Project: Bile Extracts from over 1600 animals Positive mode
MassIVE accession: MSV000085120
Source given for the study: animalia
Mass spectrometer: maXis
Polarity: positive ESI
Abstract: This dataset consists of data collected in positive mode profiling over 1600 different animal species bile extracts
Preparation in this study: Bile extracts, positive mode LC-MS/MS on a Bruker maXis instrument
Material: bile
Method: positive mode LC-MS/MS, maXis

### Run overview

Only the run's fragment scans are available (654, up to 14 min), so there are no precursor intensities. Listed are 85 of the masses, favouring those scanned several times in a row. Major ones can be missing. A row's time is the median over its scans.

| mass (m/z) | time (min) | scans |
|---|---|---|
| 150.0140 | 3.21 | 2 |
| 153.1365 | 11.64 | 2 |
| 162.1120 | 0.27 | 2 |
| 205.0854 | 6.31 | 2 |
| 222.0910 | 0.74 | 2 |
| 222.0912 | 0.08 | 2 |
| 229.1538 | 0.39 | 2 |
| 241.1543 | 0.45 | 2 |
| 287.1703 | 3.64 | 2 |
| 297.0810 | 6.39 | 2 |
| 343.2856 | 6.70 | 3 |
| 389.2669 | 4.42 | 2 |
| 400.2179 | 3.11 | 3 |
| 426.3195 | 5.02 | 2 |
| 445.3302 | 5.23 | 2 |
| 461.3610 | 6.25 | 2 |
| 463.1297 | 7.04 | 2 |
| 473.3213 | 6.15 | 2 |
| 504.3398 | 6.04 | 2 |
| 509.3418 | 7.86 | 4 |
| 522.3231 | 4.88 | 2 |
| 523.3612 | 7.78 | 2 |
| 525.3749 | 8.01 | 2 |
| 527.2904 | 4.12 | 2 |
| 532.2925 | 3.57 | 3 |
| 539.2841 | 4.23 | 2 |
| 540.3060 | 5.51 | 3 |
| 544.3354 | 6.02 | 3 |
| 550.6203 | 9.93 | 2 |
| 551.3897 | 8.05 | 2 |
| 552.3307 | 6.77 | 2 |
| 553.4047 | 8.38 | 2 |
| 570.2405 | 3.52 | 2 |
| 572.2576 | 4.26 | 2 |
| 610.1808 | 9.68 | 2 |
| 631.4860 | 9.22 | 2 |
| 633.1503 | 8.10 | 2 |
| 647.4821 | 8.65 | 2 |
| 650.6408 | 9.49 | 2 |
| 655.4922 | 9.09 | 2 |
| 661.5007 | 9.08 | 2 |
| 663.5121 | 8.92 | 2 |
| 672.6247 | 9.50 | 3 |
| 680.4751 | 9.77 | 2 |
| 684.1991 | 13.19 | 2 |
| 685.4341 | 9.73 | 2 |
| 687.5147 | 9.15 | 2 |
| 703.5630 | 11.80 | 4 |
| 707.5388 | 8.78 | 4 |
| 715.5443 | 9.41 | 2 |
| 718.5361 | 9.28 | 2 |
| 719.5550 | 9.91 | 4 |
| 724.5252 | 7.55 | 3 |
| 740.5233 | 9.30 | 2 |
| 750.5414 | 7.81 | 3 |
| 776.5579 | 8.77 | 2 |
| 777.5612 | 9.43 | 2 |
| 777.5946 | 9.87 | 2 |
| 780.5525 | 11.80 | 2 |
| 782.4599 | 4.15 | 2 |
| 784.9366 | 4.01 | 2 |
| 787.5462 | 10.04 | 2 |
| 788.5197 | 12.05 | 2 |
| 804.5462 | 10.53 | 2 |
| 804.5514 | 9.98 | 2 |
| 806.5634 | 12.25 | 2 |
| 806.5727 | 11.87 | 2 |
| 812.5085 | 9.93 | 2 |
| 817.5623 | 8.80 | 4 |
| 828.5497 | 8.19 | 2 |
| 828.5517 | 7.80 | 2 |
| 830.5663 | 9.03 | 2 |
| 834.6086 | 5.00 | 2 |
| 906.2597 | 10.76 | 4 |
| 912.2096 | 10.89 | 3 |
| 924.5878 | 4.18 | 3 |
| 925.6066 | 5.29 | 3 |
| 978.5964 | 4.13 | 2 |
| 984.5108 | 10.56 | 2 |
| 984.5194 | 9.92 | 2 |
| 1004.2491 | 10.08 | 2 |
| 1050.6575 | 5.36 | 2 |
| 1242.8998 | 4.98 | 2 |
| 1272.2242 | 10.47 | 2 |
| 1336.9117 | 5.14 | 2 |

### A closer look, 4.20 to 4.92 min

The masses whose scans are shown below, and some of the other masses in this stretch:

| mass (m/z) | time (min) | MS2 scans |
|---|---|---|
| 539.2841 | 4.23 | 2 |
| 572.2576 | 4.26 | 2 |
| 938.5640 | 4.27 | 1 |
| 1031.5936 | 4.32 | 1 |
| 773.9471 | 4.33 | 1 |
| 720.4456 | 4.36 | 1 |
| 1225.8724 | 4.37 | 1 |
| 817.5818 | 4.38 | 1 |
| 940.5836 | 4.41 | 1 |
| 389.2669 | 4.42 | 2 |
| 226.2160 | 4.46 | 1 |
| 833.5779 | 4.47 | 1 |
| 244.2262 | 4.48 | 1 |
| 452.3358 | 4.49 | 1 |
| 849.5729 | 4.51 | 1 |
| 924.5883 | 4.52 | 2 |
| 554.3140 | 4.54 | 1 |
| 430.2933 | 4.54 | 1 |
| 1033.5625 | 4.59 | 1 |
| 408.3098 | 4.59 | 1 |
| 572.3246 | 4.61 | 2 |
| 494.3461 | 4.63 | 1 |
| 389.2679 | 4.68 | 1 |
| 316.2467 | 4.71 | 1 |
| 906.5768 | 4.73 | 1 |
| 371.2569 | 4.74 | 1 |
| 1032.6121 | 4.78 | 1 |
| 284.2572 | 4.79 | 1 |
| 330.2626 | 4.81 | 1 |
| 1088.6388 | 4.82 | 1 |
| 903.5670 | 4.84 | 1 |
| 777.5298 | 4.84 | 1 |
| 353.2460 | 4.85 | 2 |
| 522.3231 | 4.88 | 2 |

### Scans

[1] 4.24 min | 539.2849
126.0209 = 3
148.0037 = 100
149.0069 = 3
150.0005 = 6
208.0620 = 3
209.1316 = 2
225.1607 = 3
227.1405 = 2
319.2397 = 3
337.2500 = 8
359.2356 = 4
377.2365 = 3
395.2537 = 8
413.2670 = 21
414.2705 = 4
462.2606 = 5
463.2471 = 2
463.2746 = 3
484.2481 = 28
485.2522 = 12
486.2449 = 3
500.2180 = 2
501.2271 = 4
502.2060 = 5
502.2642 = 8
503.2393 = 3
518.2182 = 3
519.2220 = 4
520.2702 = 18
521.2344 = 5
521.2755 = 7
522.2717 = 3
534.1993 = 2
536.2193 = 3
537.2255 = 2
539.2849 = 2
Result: [M+Na]+ of C26H45NO7S; a weak lead is Taurocholic acid, CC(CCC(=O)NCCS(=O)(=O)O)C1CCC2C3C(O)CC4CC(O)CCC4(C)C3CC(O)C12C or something close to it. The selected precursor is its M+1 isotope peak. Confidence 0.59.

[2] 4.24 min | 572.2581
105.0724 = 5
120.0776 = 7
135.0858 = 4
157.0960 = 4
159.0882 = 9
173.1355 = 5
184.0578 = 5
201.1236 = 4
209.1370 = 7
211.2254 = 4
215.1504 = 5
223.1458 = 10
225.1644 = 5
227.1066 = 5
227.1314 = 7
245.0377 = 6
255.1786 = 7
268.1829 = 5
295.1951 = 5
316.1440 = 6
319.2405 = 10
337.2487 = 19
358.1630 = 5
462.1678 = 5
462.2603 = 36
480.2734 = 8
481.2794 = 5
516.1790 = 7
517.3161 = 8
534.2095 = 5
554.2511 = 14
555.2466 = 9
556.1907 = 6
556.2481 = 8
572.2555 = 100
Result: Best ion formula, uncertain: C29H38N3O9+. Another ion of the same compound would help confirm this. Confidence 0.51.
Annotated peaks: 157.0960 = C7H13N2O2+; 201.1236 = C9H17N2O3+; 209.1370 = C9H21O5+; 223.1458 = C17H19+; 225.1644 = C17H21+; 227.1066 = C15H15O2+; 316.1440 = C20H18N3O+; 319.2405 = C24H31+; 337.2487 = C19H33N2O3+; 554.2511 = C29H36N3O8+ loss of H2O; 572.2555 = precursor

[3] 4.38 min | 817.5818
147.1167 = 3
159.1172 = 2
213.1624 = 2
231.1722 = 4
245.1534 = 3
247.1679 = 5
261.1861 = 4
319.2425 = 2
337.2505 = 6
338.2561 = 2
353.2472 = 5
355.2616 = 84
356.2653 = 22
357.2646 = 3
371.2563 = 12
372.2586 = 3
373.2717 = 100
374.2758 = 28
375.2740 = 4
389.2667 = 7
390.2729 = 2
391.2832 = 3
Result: Ion formula C48H81O10+; adduct and structure open. Confidence 1.00. Likely class: Steroids and steroid derivatives.
Annotated peaks: 247.1679 = C16H23O2+; 337.2505 = C24H33O+; 353.2472 = C24H33O2+; 355.2616 = C24H35O2+; 371.2563 = C24H35O3+; 373.2717 = C24H37O3+; 389.2667 = C24H37O4+

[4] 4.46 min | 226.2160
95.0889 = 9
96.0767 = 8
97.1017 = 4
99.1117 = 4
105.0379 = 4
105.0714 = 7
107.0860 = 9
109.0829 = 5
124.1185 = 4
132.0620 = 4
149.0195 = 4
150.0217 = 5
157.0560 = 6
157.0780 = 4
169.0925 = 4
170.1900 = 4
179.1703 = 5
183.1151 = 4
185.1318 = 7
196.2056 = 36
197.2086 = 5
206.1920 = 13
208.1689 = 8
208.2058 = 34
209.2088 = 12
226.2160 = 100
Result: Likely formula C14H27NO ([M+H]+, ion C14H28NO+).

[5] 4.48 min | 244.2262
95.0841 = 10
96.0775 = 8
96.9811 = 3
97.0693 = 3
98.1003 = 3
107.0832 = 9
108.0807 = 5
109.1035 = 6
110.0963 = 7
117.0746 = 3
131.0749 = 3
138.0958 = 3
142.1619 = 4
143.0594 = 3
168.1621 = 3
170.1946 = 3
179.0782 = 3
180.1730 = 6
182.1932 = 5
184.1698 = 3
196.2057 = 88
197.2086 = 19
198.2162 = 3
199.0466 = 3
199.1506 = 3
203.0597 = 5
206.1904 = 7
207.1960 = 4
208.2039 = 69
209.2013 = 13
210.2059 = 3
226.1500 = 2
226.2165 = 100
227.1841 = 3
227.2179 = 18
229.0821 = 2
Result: Likely formula C14H29NO2 ([M+H]+, ion C14H30NO2+). Confidence 0.95.
Annotated peaks: 95.0841 = C7H11+; 108.0807 = C7H10N+; 110.0963 = C7H12N+; 180.1730 = C12H22N+; 196.2057 = C13H26N+ loss of CH4O2; 208.2039 = C14H26N+ loss of 2 H2O; 226.2165 = C14H28NO+ loss of H2O

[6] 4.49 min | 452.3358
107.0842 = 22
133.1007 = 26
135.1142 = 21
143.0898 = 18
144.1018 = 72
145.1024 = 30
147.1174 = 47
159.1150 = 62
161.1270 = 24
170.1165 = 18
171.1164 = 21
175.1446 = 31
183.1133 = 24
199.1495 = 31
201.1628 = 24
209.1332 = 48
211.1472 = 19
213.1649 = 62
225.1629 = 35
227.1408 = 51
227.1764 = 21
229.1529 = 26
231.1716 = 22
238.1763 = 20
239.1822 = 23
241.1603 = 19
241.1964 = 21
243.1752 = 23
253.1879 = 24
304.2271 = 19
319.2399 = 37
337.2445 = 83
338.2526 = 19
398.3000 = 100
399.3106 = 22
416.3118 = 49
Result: By mass alone: 171.1164 C13H15+, 147.1174 C11H15+, 133.1007 C10H13+.

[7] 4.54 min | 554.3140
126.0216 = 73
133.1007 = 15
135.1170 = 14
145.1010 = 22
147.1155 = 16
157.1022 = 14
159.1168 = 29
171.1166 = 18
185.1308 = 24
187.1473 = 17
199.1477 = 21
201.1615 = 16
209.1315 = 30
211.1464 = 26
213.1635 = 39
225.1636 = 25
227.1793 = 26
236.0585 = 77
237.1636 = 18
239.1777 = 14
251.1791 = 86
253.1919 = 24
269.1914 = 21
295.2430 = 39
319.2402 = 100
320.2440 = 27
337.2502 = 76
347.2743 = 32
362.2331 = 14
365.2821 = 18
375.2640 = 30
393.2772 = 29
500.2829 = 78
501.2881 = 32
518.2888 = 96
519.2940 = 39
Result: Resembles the [M+H-H2O]+ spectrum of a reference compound (CC(CCC(O)C(C)C(=O)NCCS(=O)(=O)O)C1CCC2C3C(O)CC4CC(O)CCC4(C)C3CC(O)C12C, m/z 556.3303); the precursor differs by -H2. That gives C29H48NO7S+. The scaffold is a hypothesis.
Annotated peaks: 126.0216 = C2H8NO3S+; 133.1007 = C10H13+; 135.1170 = C10H15+; 145.1010 = C11H13+; 147.1155 = C11H15+; 157.1022 = C12H13+; 159.1168 = C12H15+; 171.1166 = C13H15+; 185.1308 = C14H17+; 187.1473 = C14H19+; 199.1477 = C15H19+; 209.1315 = C16H17+; 211.1464 = C16H19+; 213.1635 = C16H21+; 225.1636 = C17H21+; 227.1793 = C17H23+; 236.0585 = C8H14NO5S+; 237.1636 = C18H21+; 239.1777 = C18H23+; 251.1791 = C19H23+; 337.2502 = C24H33O+; 393.2772 = C27H37O2+; 500.2829 = C29H42NO4S+ loss of 3 H2O; 518.2888 = C29H44NO5S+ loss of 2 H2O

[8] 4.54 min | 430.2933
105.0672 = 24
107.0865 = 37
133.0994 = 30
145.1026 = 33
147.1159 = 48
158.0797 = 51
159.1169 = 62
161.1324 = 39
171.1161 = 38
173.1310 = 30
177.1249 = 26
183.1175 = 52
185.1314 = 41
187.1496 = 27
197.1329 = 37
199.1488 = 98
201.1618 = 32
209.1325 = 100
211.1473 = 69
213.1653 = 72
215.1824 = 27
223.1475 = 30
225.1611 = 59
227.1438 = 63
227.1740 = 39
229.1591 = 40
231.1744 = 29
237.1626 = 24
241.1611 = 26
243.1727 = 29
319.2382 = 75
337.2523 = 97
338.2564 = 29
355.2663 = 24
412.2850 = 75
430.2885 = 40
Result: Ion formula C26H40NO4+; adduct and structure open. Confidence 1.00. Likely class: Steroids and steroid derivatives.
Annotated peaks: 107.0865 = C8H11+; 147.1159 = C11H15+; 158.0797 = C7H12NO3+; 159.1169 = C12H15+; 161.1324 = C12H17+; 171.1161 = C13H15+; 173.1310 = C13H17+; 183.1175 = C14H15+; 185.1314 = C14H17+; 197.1329 = C15H17+; 199.1488 = C15H19+; 201.1618 = C15H21+; 209.1325 = C16H17+; 211.1473 = C16H19+; 213.1653 = C16H21+; 223.1475 = C17H19+; 227.1438 = C16H19O+; 229.1591 = C16H21O+; 231.1744 = C16H23O+; 237.1626 = C18H21+; 243.1727 = C17H23O+; 337.2523 = C24H33O+ loss of C2H7NO3; 412.2850 = C26H38NO3+ loss of H2O

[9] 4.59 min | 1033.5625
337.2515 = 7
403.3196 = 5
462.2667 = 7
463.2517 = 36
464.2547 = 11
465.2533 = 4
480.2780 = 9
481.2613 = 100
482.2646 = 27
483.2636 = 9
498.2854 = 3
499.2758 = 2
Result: Best ion formula, uncertain: C52H89O16S2+. Another ion of the same compound would help confirm this. Confidence 0.61.
Annotated peaks: 337.2515 = C24H33O+

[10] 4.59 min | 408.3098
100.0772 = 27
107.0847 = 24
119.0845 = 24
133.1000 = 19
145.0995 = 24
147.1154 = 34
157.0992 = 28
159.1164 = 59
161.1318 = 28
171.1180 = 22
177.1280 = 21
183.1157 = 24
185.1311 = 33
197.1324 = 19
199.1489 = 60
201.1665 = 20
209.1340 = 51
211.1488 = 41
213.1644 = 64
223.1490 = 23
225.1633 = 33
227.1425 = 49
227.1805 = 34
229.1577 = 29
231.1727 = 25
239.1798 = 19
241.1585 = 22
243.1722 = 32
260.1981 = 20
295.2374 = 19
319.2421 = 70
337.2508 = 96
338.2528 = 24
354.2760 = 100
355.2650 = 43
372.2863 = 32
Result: Ion formula C24H42NO4+; adduct and structure open. Confidence 0.99.
Annotated peaks: 107.0847 = C8H11+; 119.0845 = C9H11+; 133.1000 = C10H13+; 145.0995 = C11H13+; 147.1154 = C11H15+; 159.1164 = C12H15+; 161.1318 = C12H17+; 171.1180 = C13H15+; 177.1280 = C12H17O+; 183.1157 = C14H15+; 185.1311 = C14H17+; 197.1324 = C15H17+; 199.1489 = C15H19+; 209.1340 = C16H17+; 211.1488 = C16H19+; 213.1644 = C16H21+; 223.1490 = C17H19+; 231.1727 = C16H23O+; 319.2421 = C24H31+; 337.2508 = C24H33O+; 355.2650 = C24H35O2+ loss of 2 H2O + NH3; 372.2863 = C24H38NO2+ loss of 2 H2O

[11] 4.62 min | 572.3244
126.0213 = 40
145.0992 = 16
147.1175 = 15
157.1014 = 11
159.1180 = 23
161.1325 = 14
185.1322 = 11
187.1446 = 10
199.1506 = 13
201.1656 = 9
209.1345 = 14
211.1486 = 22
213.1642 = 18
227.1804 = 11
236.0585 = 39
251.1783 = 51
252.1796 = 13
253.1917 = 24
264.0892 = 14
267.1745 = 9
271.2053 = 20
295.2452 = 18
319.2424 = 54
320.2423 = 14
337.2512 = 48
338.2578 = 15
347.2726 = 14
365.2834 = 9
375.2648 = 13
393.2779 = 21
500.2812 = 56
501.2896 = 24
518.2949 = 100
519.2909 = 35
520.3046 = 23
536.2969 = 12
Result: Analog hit: a known compound | CC(CCC(O)C(C)C(=O)NCCS(=O)(=O)O)C1CCC2C3C(O)CC4CC(O)CCC4(C)C3CC(O)C12C | [M+H]+ | delta -2.0157 | -H2. That gives C29H49NO8S ([M+H]+). Suggests two fewer hydrogens (one more ring or double bond). The link is tentative.
Annotated peaks: 126.0213 = C2H8NO3S+; 147.1175 = C11H15+; 157.1014 = C12H13+; 161.1325 = C12H17+; 185.1322 = C14H17+; 199.1506 = C12H23S+; 201.1656 = C12H25S+; 209.1345 = C13H21S+; 211.1486 = C16H19+; 213.1642 = C16H21+; 236.0585 = C8H14NO5S+; 251.1783 = C19H23+; 264.0892 = C10H18NO5S+; 267.1745 = C19H23O+; 295.2452 = C19H35S+; 319.2424 = C21H35S+; 347.2726 = C26H35+; 375.2648 = C27H35O+; 500.2812 = C29H42NO4S+; 518.2949 = C29H44NO5S+ loss of 3 H2O

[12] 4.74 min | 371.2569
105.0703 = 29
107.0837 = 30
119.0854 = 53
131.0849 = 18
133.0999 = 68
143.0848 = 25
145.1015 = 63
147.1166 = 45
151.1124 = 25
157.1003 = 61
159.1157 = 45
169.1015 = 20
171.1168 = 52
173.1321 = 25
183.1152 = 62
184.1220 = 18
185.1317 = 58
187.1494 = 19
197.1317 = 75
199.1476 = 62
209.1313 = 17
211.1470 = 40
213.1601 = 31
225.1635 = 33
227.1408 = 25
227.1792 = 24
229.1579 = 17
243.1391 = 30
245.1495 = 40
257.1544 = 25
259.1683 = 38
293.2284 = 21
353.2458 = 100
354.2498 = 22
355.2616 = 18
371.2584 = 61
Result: Ion formula C24H35O3+; adduct and structure open. Confidence 1.00.
Annotated peaks: 105.0703 = C8H9+; 119.0854 = C9H11+; 131.0849 = C10H11+; 133.0999 = C10H13+; 143.0848 = C11H11+; 145.1015 = C11H13+; 147.1166 = C11H15+; 151.1124 = C10H15O+; 157.1003 = C12H13+; 159.1157 = C12H15+; 169.1015 = C13H13+; 171.1168 = C13H15+; 173.1321 = C13H17+; 183.1152 = C14H15+; 185.1317 = C14H17+; 187.1494 = C14H19+; 197.1317 = C15H17+; 199.1476 = C15H19+; 209.1313 = C16H17+; 211.1470 = C16H19+; 225.1635 = C17H21+; 227.1408 = C16H19O+; 227.1792 = C17H23+; 229.1579 = C16H21O+; 243.1391 = C16H19O2+; 257.1544 = C17H21O2+; 259.1683 = C17H23O2+; 293.2284 = C22H29+ loss of C2H6O3; 353.2458 = C24H33O2+ loss of H2O; 371.2584 = precursor

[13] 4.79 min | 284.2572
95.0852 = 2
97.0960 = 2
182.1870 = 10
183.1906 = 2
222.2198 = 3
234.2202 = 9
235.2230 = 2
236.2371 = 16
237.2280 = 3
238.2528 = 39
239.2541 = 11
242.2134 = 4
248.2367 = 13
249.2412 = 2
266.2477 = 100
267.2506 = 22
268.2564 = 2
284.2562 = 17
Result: Ion formula C17H34NO2+; adduct and structure open. Confidence 0.99.
Annotated peaks: 234.2202 = C16H28N+; 236.2371 = C16H30N+ loss of CH4O2; 238.2528 = C16H32N+ loss of CH2O2; 248.2367 = C17H30N+ loss of 2 H2O; 266.2477 = C17H32NO+ loss of H2O; 284.2562 = precursor

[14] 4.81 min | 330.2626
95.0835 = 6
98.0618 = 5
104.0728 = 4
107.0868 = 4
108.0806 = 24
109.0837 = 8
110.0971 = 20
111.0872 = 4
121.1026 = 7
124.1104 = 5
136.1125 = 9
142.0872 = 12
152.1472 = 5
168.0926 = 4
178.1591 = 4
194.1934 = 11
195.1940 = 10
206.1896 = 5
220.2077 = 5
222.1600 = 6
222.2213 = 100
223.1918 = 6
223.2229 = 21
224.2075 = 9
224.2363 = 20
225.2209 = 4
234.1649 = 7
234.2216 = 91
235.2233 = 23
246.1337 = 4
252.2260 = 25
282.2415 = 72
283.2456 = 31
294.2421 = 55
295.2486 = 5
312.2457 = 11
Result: Ion formula C18H36NO4+; adduct and structure open. Confidence 0.98.
Annotated peaks: 107.0868 = C8H11+; 108.0806 = C7H10N+; 110.0971 = C7H12N+; 124.1104 = C8H14N+; 136.1125 = C9H14N+; 142.0872 = C7H12NO2+; 178.1591 = C12H20N+; 222.2213 = C15H28N+; 224.2363 = C15H30N+; 234.2216 = C16H28N+; 282.2415 = C17H32NO2+ loss of CH4O2; 294.2421 = C18H32NO2+ loss of 2 H2O

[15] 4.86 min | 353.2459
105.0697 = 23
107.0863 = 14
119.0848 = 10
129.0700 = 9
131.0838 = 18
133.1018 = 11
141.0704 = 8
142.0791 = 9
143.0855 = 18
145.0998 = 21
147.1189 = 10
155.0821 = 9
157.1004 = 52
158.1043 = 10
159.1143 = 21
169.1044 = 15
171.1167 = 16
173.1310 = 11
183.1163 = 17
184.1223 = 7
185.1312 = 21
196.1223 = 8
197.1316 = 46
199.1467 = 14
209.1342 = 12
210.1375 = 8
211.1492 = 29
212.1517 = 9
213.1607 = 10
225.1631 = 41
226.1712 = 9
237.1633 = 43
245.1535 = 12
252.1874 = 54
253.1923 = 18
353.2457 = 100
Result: Ion formula C24H33O2+; adduct and structure open. Confidence 0.99.
Annotated peaks: 105.0697 = C8H9+; 107.0863 = C8H11+; 119.0848 = C9H11+; 129.0700 = C10H9+; 133.1018 = C10H13+; 141.0704 = C11H9+; 143.0855 = C11H11+; 145.0998 = C11H13+; 157.1004 = C12H13+; 171.1167 = C13H15+; 173.1310 = C13H17+; 183.1163 = C14H15+; 185.1312 = C14H17+; 197.1316 = C15H17+; 199.1467 = C15H19+; 211.1492 = C16H19+; 225.1631 = C17H21+; 237.1633 = C18H21+; 245.1535 = C16H21O2+; 353.2457 = precursor

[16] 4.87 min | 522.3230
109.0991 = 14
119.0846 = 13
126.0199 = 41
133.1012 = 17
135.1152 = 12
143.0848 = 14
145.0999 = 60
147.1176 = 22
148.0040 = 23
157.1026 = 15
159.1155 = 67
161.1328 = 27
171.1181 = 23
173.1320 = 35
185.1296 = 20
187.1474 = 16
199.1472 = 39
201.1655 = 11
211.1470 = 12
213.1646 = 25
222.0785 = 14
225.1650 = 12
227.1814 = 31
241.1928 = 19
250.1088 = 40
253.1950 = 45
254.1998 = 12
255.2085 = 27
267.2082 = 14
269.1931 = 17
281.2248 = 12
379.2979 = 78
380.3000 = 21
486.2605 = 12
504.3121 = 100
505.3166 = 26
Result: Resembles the [M+H-2H2O]+ spectrum of Taurocholic acid (CC(CCC(=O)NCCS(=O)(=O)O)C1CCC2C3C(O)CC4CC(O)CCC4(C)C3CC(O)C12C, m/z 480.2778); the precursor differs by +C3H6. That gives C29H48NO5S+. The formula is firmer than the structure.
Annotated peaks: 119.0846 = C9H11+; 133.1012 = C10H13+; 143.0848 = C11H11+; 145.0999 = C11H13+; 147.1176 = C11H15+; 159.1155 = C12H15+; 161.1328 = C12H17+; 173.1320 = C13H17+; 187.1474 = C14H19+; 199.1472 = C15H19+; 201.1655 = C12H25S+; 211.1470 = C16H19+; 213.1646 = C16H21+; 227.1814 = C14H27S+; 241.1928 = C18H25+; 253.1950 = C19H25+; 255.2085 = C19H27+; 267.2082 = C20H27+; 269.1931 = C16H29OS+; 281.2248 = C21H29+; 379.2979 = C27H39O+; 504.3121 = C29H46NO4S+ loss of H2O

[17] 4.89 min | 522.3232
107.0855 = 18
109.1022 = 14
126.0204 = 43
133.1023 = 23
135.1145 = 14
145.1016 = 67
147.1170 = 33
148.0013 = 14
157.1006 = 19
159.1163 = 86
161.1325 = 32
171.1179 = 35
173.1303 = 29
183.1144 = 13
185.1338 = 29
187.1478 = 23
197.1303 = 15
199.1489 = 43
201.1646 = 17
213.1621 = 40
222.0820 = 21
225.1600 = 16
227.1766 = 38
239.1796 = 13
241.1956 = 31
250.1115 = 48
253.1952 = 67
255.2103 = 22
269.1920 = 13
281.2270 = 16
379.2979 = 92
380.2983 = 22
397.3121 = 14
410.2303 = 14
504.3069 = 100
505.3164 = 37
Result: Likely formula C29H51NO7S ([M+H-2H2O]+, ion C29H48NO5S+). Confidence 0.87. Likely class: Steroids and steroid derivatives.
Possible structures for C29H51NO7S [M+H-2H2O]+ (probability): 45% CC(CCCC(C)C1CCC2C3C(O)CC4CC(O)CCC4(C)C3CC(O)C12C)C(=O)NCCS(=O)(=O)O; 55% not listed
Annotated peaks: 107.0855 = C8H11+; 109.1022 = C8H13+; 126.0204 = C2H8NO3S+; 133.1023 = C10H13+; 145.1016 = C11H13+; 147.1170 = C11H15+; 157.1006 = C12H13+; 159.1163 = C12H15+; 161.1325 = C12H17+; 171.1179 = C13H15+; 185.1338 = C14H17+; 187.1478 = C14H19+; 197.1303 = C15H17+; 199.1489 = C15H19+; 201.1646 = C15H21+; 213.1621 = C16H21+; 239.1796 = C18H23+; 241.1956 = C18H25+; 250.1115 = C10H20NO4S+; 253.1952 = C19H25+; 255.2103 = C19H27+; 269.1920 = C16H29OS+; 379.2979 = C27H39O+

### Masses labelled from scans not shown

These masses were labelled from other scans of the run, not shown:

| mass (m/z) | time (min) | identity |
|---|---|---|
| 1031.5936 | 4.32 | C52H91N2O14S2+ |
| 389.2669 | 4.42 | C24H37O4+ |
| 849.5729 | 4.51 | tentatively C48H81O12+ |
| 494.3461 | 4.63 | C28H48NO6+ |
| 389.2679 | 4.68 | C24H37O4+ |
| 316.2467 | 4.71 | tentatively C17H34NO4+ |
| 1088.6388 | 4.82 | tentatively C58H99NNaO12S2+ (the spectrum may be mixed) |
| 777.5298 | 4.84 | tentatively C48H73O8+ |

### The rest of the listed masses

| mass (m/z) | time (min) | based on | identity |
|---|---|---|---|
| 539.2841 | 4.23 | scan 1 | perhaps an isotope peak of C26H45NNaO7S+ |
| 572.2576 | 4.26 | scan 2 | tentatively C29H38N3O9+ |
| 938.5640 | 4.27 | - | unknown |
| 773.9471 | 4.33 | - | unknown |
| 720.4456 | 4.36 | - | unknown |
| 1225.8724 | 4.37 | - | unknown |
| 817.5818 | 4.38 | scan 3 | C48H81O10+ |
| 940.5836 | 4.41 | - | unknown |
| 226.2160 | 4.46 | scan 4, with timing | probably [M+H-H2O]+ of the molecule that gives 244.2262 (C14H29NO2) |
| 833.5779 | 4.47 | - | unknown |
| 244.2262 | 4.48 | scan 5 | probably C14H29NO2 [M+H]+ |
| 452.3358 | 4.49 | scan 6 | unknown |
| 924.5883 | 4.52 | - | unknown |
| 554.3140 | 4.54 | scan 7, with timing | probably [M+H-H2O]+ of the molecule that gives 572.3246 (C29H49NO8S) |
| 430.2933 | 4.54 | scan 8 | C26H40NO4+ |
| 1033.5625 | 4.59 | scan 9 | tentatively C52H89O16S2+ |
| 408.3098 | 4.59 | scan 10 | C24H42NO4+ |
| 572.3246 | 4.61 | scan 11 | probably C29H49NO8S [M+H]+ |
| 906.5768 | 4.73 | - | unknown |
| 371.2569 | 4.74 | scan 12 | C24H35O3+ |
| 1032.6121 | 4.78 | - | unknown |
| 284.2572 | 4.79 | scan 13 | C17H34NO2+ |
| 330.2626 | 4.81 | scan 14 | C18H36NO4+ |
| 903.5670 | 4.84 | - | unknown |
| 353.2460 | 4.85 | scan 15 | C24H33O2+ |
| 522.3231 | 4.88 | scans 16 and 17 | probably C29H51NO7S [M+H-2H2O]+ |

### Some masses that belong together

- At 4.48 min, 2 masses probably come from one molecule, C14H29NO2: 244.2262 [M+H]+ and 226.2160 [M+H-H2O]+.
- At 4.61 min, 2 masses probably come from one molecule, C29H49NO8S: 572.3246 [M+H]+ and 554.3140 [M+H-H2O]+.